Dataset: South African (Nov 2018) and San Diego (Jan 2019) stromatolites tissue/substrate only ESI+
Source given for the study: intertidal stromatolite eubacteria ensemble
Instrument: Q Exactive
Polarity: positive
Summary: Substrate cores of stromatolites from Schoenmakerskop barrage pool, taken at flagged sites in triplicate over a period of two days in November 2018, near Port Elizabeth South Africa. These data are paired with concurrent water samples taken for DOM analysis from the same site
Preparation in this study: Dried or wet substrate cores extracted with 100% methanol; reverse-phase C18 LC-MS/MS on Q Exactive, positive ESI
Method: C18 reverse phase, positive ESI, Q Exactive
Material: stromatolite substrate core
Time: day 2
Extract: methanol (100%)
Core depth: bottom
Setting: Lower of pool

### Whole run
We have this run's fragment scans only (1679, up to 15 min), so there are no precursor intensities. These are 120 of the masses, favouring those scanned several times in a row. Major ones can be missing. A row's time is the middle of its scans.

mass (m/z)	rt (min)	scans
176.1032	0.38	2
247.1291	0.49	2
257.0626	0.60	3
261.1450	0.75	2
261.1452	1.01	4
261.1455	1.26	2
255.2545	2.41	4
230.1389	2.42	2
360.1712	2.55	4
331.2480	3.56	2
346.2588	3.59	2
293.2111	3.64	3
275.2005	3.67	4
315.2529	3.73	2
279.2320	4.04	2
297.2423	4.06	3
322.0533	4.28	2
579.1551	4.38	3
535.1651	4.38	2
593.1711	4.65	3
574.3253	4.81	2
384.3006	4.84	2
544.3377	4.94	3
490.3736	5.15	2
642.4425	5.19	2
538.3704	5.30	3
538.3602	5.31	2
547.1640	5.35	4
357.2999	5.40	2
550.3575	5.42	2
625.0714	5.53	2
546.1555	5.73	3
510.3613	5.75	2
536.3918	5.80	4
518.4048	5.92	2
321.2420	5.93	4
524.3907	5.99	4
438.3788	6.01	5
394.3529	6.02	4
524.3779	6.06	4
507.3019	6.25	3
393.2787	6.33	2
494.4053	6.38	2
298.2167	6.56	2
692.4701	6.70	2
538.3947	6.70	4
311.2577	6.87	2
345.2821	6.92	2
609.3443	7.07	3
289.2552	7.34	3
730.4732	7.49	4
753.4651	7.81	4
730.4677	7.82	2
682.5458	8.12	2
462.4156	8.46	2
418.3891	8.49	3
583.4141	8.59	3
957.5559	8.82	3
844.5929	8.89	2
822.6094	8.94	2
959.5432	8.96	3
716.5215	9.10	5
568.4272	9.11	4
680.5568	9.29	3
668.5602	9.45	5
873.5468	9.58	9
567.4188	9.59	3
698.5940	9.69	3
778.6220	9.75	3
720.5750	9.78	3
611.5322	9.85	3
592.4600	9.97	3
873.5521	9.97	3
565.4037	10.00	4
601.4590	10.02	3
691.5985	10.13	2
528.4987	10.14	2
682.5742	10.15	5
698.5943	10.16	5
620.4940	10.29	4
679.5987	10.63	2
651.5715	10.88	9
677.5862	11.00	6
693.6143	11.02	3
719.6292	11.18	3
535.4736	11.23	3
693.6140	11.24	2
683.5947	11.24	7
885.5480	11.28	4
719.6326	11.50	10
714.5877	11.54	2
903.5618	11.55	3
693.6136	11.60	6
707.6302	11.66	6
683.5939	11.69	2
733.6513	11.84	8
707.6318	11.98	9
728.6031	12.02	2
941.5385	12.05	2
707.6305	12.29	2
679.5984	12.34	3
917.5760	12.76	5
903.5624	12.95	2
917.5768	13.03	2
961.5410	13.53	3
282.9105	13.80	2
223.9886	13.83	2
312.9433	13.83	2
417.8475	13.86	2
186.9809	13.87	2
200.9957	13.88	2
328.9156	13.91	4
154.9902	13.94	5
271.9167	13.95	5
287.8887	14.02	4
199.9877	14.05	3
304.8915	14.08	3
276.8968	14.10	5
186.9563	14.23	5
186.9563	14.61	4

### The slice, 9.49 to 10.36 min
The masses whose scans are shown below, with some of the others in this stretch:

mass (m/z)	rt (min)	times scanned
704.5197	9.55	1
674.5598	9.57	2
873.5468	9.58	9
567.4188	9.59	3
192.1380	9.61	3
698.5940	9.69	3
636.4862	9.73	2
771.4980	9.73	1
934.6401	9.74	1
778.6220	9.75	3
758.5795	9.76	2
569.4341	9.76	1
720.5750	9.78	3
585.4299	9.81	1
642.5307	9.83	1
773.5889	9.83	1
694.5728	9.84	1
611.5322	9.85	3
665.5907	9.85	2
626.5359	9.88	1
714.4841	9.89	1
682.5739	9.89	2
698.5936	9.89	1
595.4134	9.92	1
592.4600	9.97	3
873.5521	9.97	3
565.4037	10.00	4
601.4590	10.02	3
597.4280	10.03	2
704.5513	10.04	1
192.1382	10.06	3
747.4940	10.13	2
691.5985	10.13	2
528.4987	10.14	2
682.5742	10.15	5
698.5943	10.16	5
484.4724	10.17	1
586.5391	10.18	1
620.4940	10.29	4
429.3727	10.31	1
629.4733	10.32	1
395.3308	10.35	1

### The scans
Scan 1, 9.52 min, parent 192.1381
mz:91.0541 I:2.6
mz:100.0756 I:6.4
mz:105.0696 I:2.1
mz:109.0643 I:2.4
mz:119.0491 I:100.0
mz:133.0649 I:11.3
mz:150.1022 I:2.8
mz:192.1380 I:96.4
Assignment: Ion formula C12H18NO+; adduct and structure open. Confidence 1.00.
Assigned peaks:
- 100.0756 C5H10NO+
- 119.0491 C8H7O+
- 133.0649 C9H9O+
- 192.1380 C12H18NO+ precursor

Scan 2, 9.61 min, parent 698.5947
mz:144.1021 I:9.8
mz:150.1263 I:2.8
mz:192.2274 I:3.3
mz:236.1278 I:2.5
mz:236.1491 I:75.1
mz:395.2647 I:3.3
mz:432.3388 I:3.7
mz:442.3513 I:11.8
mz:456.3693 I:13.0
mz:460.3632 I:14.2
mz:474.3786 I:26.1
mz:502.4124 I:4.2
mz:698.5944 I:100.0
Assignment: Fragments are those of a DGTS or DGTA betaine lipid. Mass fits DGTS 31:0, C41H79NO7, as [M+H]+.
Assigned peaks:
- 144.1021 C7H14NO2+
- 236.1491 C10H22NO5+
- 442.3513 C25H48NO5+
- 456.3693 C26H50NO5+
- 460.3632 C25H50NO6+
- 474.3786 C26H52NO6+
- 698.5944 C41H80NO7+ precursor

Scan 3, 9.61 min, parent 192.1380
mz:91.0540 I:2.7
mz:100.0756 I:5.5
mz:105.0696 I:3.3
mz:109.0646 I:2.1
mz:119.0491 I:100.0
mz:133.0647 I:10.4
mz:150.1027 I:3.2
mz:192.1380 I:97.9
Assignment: Ion formula C12H18NO+; adduct and structure open. Confidence 1.00.
Assigned peaks:
- 100.0756 C5H10NO+
- 119.0491 C8H7O+
- 133.0647 C9H9O+
- 192.1380 C12H18NO+ precursor

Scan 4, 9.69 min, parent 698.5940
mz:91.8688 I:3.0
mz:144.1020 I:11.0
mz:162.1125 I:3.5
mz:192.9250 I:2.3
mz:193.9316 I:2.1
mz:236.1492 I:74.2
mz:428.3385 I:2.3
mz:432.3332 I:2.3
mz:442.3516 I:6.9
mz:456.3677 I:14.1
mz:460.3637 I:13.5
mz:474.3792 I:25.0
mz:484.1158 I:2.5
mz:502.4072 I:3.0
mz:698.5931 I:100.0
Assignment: DGTS or DGTA betaine lipid; DGTS 31:0; C41H79NO7; [M+H]+.
Assigned peaks:
- 144.1020 C7H14NO2+
- 162.1125 C7H16NO3+
- 236.1492 C10H22NO5+
- 442.3516 C25H48NO5+
- 456.3677 C26H50NO5+
- 460.3637 C25H50NO6+
- 474.3792 C26H52NO6+
- 698.5931 C41H80NO7+ precursor

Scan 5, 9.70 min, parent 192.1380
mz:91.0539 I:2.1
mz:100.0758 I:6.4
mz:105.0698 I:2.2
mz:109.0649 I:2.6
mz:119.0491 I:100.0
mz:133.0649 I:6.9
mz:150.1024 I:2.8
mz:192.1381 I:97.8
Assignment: Ion formula C12H18NO+; adduct and structure open. Confidence 1.00.
Assigned peaks:
- 100.0758 C5H10NO+
- 119.0491 C8H7O+
- 133.0649 C9H9O+
- 192.1381 C12H18NO+ precursor

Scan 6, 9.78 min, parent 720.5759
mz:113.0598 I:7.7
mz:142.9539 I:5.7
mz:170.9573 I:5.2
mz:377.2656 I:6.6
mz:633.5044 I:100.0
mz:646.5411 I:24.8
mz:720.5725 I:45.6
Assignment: Best ion formula, uncertain: C41H79NNaO7+.
Assigned peaks:
- 113.0598 C6H9O2+
- 377.2656 C21H38NaO4+
- 633.5044 C37H70NaO6+
- 646.5411 C40H72NO5+
- 720.5725 C41H79NNaO7+ precursor

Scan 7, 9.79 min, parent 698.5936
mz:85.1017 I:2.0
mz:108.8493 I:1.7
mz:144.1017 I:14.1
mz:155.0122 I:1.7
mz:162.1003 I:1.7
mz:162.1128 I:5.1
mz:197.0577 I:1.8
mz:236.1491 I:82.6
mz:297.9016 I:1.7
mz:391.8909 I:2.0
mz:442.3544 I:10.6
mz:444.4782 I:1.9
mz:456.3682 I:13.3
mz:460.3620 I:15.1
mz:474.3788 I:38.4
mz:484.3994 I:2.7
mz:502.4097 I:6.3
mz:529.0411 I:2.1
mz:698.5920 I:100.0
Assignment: DGTS or DGTA betaine lipid; DGTS 31:0; C41H79NO7; [M+H]+.
Assigned peaks:
- 144.1017 C7H14NO2+
- 162.1128 C7H16NO3+
- 236.1491 C10H22NO5+
- 442.3544 C25H48NO5+
- 456.3682 C26H50NO5+
- 460.3620 C25H50NO6+
- 474.3788 C26H52NO6+
- 502.4097 C28H56NO6+
- 698.5920 C41H80NO7+ precursor

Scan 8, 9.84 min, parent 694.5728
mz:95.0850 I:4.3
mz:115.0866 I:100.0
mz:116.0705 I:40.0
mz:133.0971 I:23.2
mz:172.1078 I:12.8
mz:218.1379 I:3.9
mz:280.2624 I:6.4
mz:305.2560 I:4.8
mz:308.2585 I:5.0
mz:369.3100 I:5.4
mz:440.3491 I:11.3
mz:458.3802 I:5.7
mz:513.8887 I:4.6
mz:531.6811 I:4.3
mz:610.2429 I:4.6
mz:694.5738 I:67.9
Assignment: Small ions: 172.1078 C7H14N3O2+, 133.0971 C5H13N2O2+, 116.0705 C5H10NO2+, 115.0866 C5H11N2O+. Tentative formulas, best first: C40H76N3O6+, score 0.16. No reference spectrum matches.

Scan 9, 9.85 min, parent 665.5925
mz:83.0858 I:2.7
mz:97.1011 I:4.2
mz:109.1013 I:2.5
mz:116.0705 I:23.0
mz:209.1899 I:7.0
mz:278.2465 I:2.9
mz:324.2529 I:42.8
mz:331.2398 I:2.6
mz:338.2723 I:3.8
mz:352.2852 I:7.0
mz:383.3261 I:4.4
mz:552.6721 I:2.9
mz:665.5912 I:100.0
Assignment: Small ions: 116.0705 C5H10NO2+, 109.1013 C8H13+, 97.1011 C7H13+, 83.0858 C6H11+. No confident formula. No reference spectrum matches.

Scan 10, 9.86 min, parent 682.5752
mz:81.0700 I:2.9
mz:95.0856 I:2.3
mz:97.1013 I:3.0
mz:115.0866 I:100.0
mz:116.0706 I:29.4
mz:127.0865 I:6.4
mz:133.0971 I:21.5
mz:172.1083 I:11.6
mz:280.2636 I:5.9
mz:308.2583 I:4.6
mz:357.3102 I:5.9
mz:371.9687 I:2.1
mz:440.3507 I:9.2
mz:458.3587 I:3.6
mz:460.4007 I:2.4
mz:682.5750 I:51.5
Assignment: Ion C39H76N3O6+, likely [M+H]+ of C39H75N3O6; structure open. Confidence 0.91.
Assigned peaks:
- 115.0866 C5H11N2O+
- 116.0706 C5H10NO2+
- 127.0865 C6H11N2O+
- 133.0971 C5H13N2O2+
- 172.1083 C7H14N3O2+
- 280.2636 C18H34NO+
- 308.2583 C19H34NO2+
- 357.3102 C20H41N2O3+
- 682.5750 C39H76N3O6+ precursor
Structure candidates for C39H75N3O6 [M+H]+, most likely first:
- CC(C)CCCCCCCCCCCC(=O)OC(CCCCCCCCCCCC(C)C)CC(=O)NCC(=O)NC(CCCN)C(=O)O (in silico), p=0.21
- not listed, p=0.79

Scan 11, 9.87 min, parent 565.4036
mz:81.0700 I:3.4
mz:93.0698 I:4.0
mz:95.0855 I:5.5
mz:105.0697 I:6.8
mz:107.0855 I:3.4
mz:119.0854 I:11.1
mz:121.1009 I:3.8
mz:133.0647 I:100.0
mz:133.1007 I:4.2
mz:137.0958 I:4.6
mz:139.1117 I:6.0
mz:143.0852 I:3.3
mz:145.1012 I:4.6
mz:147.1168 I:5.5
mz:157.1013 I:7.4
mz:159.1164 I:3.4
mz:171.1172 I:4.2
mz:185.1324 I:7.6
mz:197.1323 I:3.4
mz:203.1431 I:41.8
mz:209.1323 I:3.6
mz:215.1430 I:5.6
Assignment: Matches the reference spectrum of Canthaxanthin (Euglenanone). Formula C40H52O2, ion [M+H]+, structure CC(C=CC=C(C)C=CC1=C(C)C(=O)CCC1(C)C)=CC=CC=C(C)C=CC=C(C)C=CC1=C(C)C(=O)CCC1(C)C.
Assigned peaks:
- 81.0700 C6H9+
- 93.0698 C7H9+
- 95.0855 C7H11+
- 105.0697 C8H9+
- 107.0855 C8H11+
- 119.0854 C9H11+
- 121.1009 C9H13+
- 133.0647 C9H9O+
- 133.1007 C10H13+
- 137.0958 C9H13O+ (piece *C1=C(C)C(=O)CCC1(C)C)
- 139.1117 C9H15O+ (piece *C1=C(C)C(=O)CCC1(C)C)
- 143.0852 C11H11+
- 145.1012 C11H13+
- 147.1168 C11H15+
- 157.1013 C12H13+
- 159.1164 C12H15+
- 171.1172 C13H15+
- 185.1324 C14H17+
- 197.1323 C15H17+
- 203.1431 C14H19O+ (piece *C=C(C)C=CC1=C(C)C(=O)CCC1(C)C)
- 209.1323 C16H17+
- 215.1430 C15H19O+

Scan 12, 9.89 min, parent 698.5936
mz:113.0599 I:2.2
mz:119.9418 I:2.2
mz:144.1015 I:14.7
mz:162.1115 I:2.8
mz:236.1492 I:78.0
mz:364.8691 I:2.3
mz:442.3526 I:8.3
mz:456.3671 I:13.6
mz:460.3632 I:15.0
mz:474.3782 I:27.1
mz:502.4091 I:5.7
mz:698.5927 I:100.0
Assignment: Lipid: DGTS 31:0 (C41H79NO7, [M+H]+).
Assigned peaks:
- 144.1015 C7H14NO2+
- 236.1492 C10H22NO5+
- 442.3526 C25H48NO5+
- 456.3671 C26H50NO5+
- 460.3632 C25H50NO6+
- 474.3782 C26H52NO6+
- 502.4091 C28H56NO6+
- 698.5927 C41H80NO7+ precursor

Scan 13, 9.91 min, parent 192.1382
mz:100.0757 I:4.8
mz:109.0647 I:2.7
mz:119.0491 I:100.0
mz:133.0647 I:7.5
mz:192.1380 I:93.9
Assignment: Ion formula C12H18NO+; adduct and structure open. Confidence 1.00.
Assigned peaks:
- 100.0757 C5H10NO+
- 119.0491 C8H7O+
- 133.0647 C9H9O+
- 192.1380 C12H18NO+ precursor

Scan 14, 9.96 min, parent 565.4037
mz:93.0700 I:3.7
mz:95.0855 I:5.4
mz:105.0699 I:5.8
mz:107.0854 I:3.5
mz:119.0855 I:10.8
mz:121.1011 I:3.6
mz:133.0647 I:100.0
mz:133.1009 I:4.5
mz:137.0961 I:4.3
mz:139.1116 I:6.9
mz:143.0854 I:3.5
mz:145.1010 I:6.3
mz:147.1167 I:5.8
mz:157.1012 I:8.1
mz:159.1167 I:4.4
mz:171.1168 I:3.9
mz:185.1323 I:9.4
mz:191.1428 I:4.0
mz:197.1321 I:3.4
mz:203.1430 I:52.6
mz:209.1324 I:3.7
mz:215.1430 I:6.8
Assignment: Neutral formula C40H52O2 ([M+H]+); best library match Canthaxanthin (Euglenanone), SMILES CC(C=CC=C(C)C=CC1=C(C)C(=O)CCC1(C)C)=CC=CC=C(C)C=CC=C(C)C=CC1=C(C)C(=O)CCC1(C)C.
Assigned peaks:
- 93.0700 C7H9+
- 95.0855 C7H11+
- 105.0699 C8H9+
- 107.0854 C8H11+
- 119.0855 C9H11+
- 121.1011 C9H13+
- 133.0647 C9H9O+
- 133.1009 C10H13+
- 137.0961 C9H13O+
- 139.1116 C9H15O+
- 143.0854 C11H11+
- 145.1010 C11H13+
- 147.1167 C11H15+
- 157.1012 C12H13+
- 159.1167 C12H15+
- 171.1168 C13H15+
- 185.1323 C14H17+
- 191.1428 C13H19O+
- 197.1321 C15H17+
- 203.1430 C14H19O+
- 209.1324 C16H17+
- 215.1430 C15H19O+

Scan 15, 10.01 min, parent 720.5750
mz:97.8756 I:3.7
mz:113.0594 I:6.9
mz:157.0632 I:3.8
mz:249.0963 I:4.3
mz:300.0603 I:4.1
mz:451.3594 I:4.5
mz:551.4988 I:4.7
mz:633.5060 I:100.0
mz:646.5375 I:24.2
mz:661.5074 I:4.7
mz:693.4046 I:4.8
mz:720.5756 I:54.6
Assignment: Best ion formula, uncertain: C41H79NNaO7+.
Assigned peaks:
- 113.0594 C6H9O2+
- 249.0963 C10H17O7+
- 551.4988 C33H68NaO4+
- 646.5375 C38H73NNaO5+
- 720.5756 C41H79NNaO7+ precursor

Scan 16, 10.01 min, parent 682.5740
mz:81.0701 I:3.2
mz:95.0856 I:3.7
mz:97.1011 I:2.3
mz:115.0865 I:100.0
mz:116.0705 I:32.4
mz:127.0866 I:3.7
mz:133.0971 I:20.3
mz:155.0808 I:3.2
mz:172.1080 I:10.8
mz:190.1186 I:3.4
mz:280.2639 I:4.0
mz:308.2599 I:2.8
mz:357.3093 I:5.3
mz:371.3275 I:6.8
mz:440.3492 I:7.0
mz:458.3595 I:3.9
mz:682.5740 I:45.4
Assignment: Ion C39H76N3O6+, likely [M+H]+ of C39H75N3O6; structure open. Confidence 0.90.
Assigned peaks:
- 115.0865 C5H11N2O+
- 116.0705 C5H10NO2+
- 133.0971 C5H13N2O2+
- 172.1080 C7H14N3O2+
- 280.2639 C18H34NO+
- 371.3275 C21H43N2O3+
- 440.3492 C24H46N3O4+
- 682.5740 C39H76N3O6+ precursor
Structure candidates for C39H75N3O6 [M+H]+, most likely first:
- CC(C)CCCCCCCCCCCC(=O)OC(CCCCCCCCCCCC(C)C)CC(=O)NCC(=O)NC(CCCN)C(=O)O (in silico), p=0.21
- not listed, p=0.79

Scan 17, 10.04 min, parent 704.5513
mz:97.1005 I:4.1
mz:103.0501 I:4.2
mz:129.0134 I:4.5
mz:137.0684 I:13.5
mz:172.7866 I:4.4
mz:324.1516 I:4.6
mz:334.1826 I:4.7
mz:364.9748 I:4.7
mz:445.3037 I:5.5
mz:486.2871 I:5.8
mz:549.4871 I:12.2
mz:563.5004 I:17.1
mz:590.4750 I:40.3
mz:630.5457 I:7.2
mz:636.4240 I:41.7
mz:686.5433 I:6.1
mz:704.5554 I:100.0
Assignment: Ion C39H75N3NaO6+, likely [M+Na]+ of C39H75N3O6; structure open. This ion alone may not settle the call. Confidence 0.72.
Assigned peaks:
- 97.1005 C7H13+
- 103.0501 C3H7N2O2+
- 137.0684 C5H10N2NaO+
- 324.1516 C13H23N3NaO5+
- 445.3037 C24H42N2NaO4+
- 590.4750 C34H65NNaO5+
- 630.5457 C38H73NNaO4+
- 686.5433 C39H73N3NaO5+
- 704.5554 C39H75N3NaO6+ precursor

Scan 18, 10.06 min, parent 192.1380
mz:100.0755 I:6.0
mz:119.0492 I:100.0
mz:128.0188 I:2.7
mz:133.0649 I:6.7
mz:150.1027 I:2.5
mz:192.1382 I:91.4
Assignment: Ion formula C12H18NO+; adduct and structure open. Confidence 1.00. Likely class: Benzene and substituted derivatives.
Assigned peaks:
- 100.0755 C5H10NO+
- 119.0492 C8H7O+
- 133.0649 C9H9O+
- 192.1382 C12H18NO+ precursor

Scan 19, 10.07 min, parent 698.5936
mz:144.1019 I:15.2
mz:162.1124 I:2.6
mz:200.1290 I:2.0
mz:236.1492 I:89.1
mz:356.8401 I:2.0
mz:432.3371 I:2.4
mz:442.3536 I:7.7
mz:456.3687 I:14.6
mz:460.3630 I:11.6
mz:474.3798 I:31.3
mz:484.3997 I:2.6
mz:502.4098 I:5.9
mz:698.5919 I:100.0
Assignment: [M+H]+ of DGTS 31:0, C41H79NO7 (rule-based lipid annotation).
Assigned peaks:
- 144.1019 C7H14NO2+
- 236.1492 C10H22NO5+
- 442.3536 C25H48NO5+
- 456.3687 C26H50NO5+
- 460.3630 C25H50NO6+
- 474.3798 C26H52NO6+
- 502.4098 C28H56NO6+
- 698.5919 C41H80NO7+ precursor

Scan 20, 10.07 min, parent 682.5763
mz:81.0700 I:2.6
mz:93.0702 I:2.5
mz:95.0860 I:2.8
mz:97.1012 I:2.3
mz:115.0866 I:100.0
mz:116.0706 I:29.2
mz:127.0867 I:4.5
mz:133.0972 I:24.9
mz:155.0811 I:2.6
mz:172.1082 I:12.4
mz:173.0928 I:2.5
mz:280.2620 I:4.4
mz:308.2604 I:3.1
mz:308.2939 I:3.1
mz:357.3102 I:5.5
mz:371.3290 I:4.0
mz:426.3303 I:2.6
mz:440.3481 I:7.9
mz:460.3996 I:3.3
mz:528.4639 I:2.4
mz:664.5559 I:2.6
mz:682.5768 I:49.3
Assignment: Ion C39H76N3O6+, likely [M+H]+ of C39H75N3O6; structure open. Confidence 0.91.
Assigned peaks:
- 115.0866 C5H11N2O+
- 116.0706 C5H10NO2+
- 127.0867 C6H11N2O+
- 133.0972 C5H13N2O2+
- 172.1082 C7H14N3O2+
- 357.3102 C20H41N2O3+
- 440.3481 C24H46N3O4+
- 682.5768 C39H76N3O6+ precursor
Structure candidates for C39H75N3O6 [M+H]+, most likely first:
- CC(C)CCCCCCCCCCCC(=O)OC(CCCCCCCCCCCC(C)C)CC(=O)NCC(=O)NC(CCCN)C(=O)O (in silico), p=0.21
- not listed, p=0.79

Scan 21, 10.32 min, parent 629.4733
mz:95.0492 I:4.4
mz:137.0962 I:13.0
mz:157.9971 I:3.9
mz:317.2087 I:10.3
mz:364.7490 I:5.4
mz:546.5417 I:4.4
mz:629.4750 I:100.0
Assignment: Best ion formula, uncertain: C37H66NaO6+.
Assigned peaks:
- 95.0492 C6H7O+
- 137.0962 C9H13O+
- 317.2087 C18H30NaO3+
- 629.4750 C37H66NaO6+ precursor

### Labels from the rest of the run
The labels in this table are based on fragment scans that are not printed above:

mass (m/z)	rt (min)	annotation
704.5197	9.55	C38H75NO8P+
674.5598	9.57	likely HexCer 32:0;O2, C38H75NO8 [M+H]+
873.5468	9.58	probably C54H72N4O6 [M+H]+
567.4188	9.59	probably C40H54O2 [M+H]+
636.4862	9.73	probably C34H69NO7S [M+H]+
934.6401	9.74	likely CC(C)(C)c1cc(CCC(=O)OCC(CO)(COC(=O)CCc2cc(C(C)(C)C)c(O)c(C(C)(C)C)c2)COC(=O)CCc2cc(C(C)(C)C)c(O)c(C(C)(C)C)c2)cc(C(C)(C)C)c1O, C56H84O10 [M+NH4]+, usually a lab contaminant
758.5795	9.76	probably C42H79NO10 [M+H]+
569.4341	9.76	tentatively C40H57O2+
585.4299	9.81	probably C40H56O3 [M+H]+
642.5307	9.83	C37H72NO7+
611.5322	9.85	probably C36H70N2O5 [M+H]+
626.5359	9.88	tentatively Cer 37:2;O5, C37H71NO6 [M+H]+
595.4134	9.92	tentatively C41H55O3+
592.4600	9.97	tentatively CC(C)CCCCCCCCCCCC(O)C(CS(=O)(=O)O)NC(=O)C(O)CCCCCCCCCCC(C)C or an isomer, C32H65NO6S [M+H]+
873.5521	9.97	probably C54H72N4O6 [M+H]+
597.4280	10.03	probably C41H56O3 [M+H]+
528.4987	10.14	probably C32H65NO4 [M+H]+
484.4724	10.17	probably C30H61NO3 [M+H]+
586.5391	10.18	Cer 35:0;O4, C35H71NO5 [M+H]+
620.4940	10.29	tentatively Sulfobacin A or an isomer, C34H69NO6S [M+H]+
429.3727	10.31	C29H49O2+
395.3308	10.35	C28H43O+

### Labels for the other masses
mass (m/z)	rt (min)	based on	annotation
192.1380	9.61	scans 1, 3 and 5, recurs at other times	C12H18NO+ (perhaps background, or a peak's tail)
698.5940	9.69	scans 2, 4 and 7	DGTS 31:0, C41H79NO7 [M+H]+
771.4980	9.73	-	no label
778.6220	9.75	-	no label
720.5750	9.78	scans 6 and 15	tentatively C41H79NNaO7+
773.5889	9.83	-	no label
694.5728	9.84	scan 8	no label
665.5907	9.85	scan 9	no label
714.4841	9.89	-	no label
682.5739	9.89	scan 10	probably C39H75N3O6 [M+H]+
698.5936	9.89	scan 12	DGTS 31:0, C41H79NO7 [M+H]+
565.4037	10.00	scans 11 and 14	putatively Canthaxanthin (Euglenanone), C40H52O2 [M+H]+
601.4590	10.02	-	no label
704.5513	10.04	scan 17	probably C39H75N3O6 [M+Na]+
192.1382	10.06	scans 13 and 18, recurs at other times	C12H18NO+ (perhaps background, or a peak's tail)
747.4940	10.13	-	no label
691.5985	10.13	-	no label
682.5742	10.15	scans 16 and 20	probably C39H75N3O6 [M+H]+
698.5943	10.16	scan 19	DGTS 31:0, C41H79NO7 [M+H]+
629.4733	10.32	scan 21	tentatively C37H66NaO6+